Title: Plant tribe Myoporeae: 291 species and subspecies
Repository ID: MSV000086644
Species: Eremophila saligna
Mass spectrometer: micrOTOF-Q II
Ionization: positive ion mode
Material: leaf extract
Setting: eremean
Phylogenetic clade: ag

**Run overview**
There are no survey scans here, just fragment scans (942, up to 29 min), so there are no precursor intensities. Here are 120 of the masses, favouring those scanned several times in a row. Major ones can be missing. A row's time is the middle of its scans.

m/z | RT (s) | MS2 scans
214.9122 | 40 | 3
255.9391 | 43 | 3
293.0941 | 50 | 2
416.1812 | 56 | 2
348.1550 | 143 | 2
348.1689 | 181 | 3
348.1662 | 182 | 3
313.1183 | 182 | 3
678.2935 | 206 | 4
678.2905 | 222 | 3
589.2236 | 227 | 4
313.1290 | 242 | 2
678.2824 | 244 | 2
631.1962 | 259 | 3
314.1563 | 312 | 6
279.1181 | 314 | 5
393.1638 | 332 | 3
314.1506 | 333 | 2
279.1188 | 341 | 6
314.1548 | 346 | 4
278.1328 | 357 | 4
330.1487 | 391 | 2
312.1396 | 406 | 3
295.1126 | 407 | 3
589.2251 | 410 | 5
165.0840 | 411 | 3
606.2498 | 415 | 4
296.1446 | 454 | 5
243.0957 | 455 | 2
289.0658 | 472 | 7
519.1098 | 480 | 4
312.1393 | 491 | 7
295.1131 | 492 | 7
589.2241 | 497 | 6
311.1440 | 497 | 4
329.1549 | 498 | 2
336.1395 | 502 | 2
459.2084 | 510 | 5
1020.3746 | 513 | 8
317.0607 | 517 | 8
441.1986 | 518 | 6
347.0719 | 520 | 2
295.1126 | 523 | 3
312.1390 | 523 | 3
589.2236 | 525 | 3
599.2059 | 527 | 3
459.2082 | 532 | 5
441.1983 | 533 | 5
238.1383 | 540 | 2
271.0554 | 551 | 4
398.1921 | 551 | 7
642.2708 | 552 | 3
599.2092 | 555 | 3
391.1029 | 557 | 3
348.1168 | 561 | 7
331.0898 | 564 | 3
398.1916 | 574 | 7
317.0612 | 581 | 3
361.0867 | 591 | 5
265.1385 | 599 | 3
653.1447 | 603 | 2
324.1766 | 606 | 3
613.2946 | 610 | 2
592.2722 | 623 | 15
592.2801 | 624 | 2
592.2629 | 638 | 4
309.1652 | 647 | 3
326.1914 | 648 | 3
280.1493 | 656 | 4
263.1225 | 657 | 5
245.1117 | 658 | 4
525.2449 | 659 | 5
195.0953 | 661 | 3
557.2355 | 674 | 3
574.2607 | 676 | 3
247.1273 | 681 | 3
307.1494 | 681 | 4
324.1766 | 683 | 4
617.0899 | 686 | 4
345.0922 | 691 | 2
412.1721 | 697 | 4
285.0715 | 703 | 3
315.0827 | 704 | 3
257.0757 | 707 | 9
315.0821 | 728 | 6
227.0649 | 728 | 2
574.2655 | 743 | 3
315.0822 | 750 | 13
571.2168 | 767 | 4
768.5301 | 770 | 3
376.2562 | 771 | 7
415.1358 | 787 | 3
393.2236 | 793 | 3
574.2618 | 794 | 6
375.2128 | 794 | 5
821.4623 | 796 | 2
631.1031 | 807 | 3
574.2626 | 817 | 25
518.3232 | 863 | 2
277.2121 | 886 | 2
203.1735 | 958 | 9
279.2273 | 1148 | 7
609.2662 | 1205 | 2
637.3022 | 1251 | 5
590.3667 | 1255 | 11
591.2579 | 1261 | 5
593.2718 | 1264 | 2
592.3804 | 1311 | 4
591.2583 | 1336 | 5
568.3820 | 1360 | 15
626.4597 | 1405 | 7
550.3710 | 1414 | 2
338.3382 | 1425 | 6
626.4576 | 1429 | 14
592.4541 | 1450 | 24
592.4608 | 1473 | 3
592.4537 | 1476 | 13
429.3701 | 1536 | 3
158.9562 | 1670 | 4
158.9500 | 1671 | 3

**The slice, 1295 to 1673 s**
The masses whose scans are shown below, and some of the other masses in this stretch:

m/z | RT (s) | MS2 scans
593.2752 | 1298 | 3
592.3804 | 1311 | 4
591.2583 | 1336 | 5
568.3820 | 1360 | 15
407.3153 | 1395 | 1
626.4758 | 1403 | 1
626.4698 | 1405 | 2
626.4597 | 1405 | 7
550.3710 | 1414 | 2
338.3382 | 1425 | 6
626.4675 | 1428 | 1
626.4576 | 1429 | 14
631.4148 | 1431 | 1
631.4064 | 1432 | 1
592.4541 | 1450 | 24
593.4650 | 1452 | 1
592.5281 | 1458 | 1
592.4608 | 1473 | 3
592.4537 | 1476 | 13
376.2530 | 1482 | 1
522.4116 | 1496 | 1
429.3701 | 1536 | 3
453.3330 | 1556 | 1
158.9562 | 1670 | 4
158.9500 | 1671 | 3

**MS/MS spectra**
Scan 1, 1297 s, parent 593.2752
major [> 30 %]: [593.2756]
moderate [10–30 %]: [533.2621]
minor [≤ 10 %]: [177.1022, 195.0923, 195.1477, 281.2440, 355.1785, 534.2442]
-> Best ion formula, uncertain: C32H42NaO9+. This scan alone may not settle the call.

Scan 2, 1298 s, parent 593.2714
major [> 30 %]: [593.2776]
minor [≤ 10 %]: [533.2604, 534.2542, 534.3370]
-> Best ion formula, uncertain: C32H42NaO9+. This scan alone may not settle the call.

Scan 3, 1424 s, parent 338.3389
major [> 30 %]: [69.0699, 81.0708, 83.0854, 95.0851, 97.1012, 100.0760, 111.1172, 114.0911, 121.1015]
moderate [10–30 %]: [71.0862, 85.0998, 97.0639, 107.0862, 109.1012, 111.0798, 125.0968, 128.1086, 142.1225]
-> Likely formula C22H43NO ([M+H]+, ion C22H44NO+). Likely class: Fatty Acyls.
Peaks:
69.0699 C5H9+
71.0862 C5H11+
81.0708 C6H9+
83.0854 C6H11+
85.0998 C6H13+
95.0851 C7H11+
97.0639 C6H9O+
97.1012 C7H13+
100.0760 C5H10NO+
107.0862 C8H11+
109.1012 C8H13+
111.0798 C7H11O+
111.1172 C8H15+
114.0911 C6H12NO+
121.1015 C9H13+
125.0968 C8H13O+
128.1086 C7H14NO+
142.1225 C8H16NO+

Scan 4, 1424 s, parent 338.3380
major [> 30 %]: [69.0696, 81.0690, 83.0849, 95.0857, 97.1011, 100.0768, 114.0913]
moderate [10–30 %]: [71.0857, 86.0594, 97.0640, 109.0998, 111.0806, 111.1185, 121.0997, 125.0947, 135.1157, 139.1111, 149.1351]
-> Best ion formula, uncertain: C22H44NO+.
Peaks:
69.0696 C5H9+
71.0857 C5H11+
81.0690 C6H9+
83.0849 C6H11+
86.0594 C4H8NO+
95.0857 C7H11+
97.0640 C6H9O+
97.1011 C7H13+
100.0768 C5H10NO+
109.0998 C8H13+
111.0806 C7H11O+
111.1185 C8H15+
114.0913 C6H12NO+
121.0997 C9H13+
125.0947 C8H13O+
135.1157 C10H15+
139.1111 C9H15O+

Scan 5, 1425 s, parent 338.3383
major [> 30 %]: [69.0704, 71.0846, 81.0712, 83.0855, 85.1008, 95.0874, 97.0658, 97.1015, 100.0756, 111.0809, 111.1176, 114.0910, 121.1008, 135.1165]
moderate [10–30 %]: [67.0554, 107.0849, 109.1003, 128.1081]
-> Best ion formula, uncertain: C22H44NO+.
Peaks:
67.0554 C5H7+
69.0704 C5H9+
71.0846 C5H11+
81.0712 C6H9+
83.0855 C6H11+
85.1008 C6H13+
97.0658 C6H9O+
97.1015 C7H13+
100.0756 C5H10NO+
107.0849 C8H11+
109.1003 C8H13+
111.0809 C7H11O+
111.1176 C8H15+
114.0910 C6H12NO+
121.1008 C9H13+
128.1081 C7H14NO+
135.1165 C10H15+

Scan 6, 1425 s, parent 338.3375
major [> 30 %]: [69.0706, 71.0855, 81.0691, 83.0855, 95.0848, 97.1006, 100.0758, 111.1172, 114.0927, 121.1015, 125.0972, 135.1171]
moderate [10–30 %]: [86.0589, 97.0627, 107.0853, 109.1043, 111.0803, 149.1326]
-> Best ion formula, uncertain: C22H44NO+.
Peaks:
69.0706 C5H9+
71.0855 C5H11+
81.0691 C6H9+
83.0855 C6H11+
86.0589 C4H8NO+
95.0848 C7H11+
97.1006 C7H13+
100.0758 C5H10NO+
107.0853 C8H11+
111.0803 C7H11O+
111.1172 C8H15+
114.0927 C6H12NO+
121.1015 C9H13+
125.0972 C8H13O+
135.1171 C10H15+
149.1326 C11H17+

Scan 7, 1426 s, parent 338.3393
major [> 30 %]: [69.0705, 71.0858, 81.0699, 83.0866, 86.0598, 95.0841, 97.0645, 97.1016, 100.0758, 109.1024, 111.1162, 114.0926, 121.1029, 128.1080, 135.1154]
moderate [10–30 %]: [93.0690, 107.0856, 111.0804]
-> Likely formula C22H43NO ([M+H]+, ion C22H44NO+). Likely class: Fatty Acyls.
Peaks:
69.0705 C5H9+
71.0858 C5H11+
81.0699 C6H9+
83.0866 C6H11+
86.0598 C4H8NO+
93.0690 C7H9+
95.0841 C7H11+
97.0645 C6H9O+
97.1016 C7H13+
100.0758 C5H10NO+
107.0856 C8H11+
109.1024 C8H13+
111.0804 C7H11O+
111.1162 C8H15+
114.0926 C6H12NO+
121.1029 C9H13+
128.1080 C7H14NO+
135.1154 C10H15+

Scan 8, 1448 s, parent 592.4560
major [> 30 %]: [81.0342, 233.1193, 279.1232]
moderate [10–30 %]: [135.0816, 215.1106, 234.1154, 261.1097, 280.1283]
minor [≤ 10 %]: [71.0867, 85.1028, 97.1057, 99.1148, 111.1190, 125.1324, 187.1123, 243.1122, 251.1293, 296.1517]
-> Best ion formula, uncertain: C35H62NO6+.
Peaks:
71.0867 C5H11+
81.0342 C5H5O+
85.1028 C6H13+
99.1148 C7H15+
125.1324 C9H17+
135.0816 C9H11O+
187.1123 C13H15O+
251.1293 C14H19O4+
261.1097 C15H17O4+
279.1232 C15H19O5+
296.1517 C15H22NO5+

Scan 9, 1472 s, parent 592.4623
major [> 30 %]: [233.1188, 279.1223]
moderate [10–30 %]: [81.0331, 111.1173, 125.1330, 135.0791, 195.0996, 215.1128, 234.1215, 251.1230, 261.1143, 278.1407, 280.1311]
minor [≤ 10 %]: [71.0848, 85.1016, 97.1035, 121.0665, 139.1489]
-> Best ion formula, uncertain: C35H62NO6+.
Peaks:
71.0848 C5H11+
81.0331 C5H5O+
85.1016 C6H13+
111.1173 C8H15+
121.0665 C8H9O+
125.1330 C9H17+
135.0791 C9H11O+
139.1489 C10H19+
195.0996 C11H15O3+
233.1188 C14H17O3+
278.1407 C15H20NO4+
279.1223 C15H19O5+
280.1311 C18H18NO2+

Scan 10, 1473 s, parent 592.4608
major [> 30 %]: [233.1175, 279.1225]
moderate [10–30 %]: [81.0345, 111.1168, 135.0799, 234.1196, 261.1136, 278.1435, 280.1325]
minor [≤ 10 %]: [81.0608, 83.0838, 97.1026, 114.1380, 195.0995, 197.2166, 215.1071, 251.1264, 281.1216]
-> Best ion formula, uncertain: C35H62NO6+.
Peaks:
81.0345 C5H5O+
83.0838 C6H11+
97.1026 C7H13+
111.1168 C8H15+
135.0799 C9H11O+
195.0995 C11H15O3+
215.1071 C14H15O2+
233.1175 C14H17O3+
251.1264 C14H19O4+
261.1136 C15H17O4+
279.1225 C15H19O5+
280.1325 C18H18NO2+

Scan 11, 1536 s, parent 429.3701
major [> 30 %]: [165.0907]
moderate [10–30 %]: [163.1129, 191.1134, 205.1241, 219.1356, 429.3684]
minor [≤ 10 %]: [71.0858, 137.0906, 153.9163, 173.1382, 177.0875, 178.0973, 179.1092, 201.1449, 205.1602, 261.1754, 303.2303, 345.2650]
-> The ion is C29H49O2+. Likely class: Prenol lipids. This scan alone may not settle the call.
Peaks:
71.0858 C5H11+
163.1129 C11H15O+
165.0907 C10H13O2+
205.1241 C13H17O2+
205.1602 C14H21O+
219.1356 C14H19O2+
303.2303 C20H31O2+
429.3684 C29H49O2+ precursor
Structure candidates for C29H48O2 [M+H]+, most likely first:
0.23 Cc1c(C)c2c(c(C)c1O)CCC(C)(C=CCC(C)CCCC(C)CCCC(C)C)O2
0.77 none of these

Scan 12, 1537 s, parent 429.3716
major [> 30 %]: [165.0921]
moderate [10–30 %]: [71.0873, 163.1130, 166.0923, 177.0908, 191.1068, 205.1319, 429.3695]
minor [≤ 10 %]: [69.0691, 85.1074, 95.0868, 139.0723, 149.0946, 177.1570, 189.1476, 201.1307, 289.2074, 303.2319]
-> The ion is C29H49O2+. Likely class: Prenol lipids.
Peaks:
69.0691 C5H9+
71.0873 C5H11+
95.0868 C7H11+
149.0946 C10H13O+
163.1130 C11H15O+
165.0921 C10H13O2+
177.0908 C11H13O2+
191.1068 C12H15O2+
303.2319 C20H31O2+
429.3695 C29H49O2+ precursor
Structure candidates for C29H48O2 [M+H]+, most likely first:
0.26 Cc1c(C)c2c(c(C)c1O)CCC(C)(C=CCC(C)CCCC(C)CCCC(C)C)O2
0.74 none of these

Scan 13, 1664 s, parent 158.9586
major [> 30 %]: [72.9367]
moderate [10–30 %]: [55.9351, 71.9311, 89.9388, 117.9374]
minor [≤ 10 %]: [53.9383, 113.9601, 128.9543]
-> Likely inorganic or metal-containing ion.

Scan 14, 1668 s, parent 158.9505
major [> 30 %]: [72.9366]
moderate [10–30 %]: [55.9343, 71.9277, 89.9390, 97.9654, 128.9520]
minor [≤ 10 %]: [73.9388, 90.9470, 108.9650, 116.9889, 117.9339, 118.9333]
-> Likely inorganic or metal-containing ion.

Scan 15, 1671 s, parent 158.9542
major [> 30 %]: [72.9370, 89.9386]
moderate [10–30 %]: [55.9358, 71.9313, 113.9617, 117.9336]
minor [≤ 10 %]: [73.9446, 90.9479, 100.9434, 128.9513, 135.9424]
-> Likely inorganic or metal-containing ion.

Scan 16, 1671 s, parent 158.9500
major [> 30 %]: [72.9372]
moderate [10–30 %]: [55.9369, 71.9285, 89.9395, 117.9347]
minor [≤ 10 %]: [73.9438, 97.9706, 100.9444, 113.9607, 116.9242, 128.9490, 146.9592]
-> Likely inorganic or metal-containing ion.

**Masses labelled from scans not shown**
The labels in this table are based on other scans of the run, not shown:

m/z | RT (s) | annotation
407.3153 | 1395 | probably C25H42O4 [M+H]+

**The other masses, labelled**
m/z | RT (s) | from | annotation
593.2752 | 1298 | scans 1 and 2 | tentatively C32H42NaO9+
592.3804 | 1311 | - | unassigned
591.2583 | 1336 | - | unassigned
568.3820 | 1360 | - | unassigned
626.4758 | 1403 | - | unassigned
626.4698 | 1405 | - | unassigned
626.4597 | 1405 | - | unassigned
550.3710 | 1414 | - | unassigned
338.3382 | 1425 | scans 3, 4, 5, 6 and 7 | probably C22H43NO [M+H]+
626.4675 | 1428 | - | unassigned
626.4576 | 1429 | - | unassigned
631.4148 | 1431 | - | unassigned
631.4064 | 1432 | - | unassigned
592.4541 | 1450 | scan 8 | tentatively C35H62NO6+
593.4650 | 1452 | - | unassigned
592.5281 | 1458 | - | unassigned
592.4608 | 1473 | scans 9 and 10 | tentatively C35H62NO6+
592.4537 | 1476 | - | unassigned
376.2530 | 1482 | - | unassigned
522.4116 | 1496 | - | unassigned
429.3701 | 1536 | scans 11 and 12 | probably C29H49O2+
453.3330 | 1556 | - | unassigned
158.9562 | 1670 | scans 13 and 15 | probably an inorganic or metal-containing ion
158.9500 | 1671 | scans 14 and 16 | probably an inorganic or metal-containing ion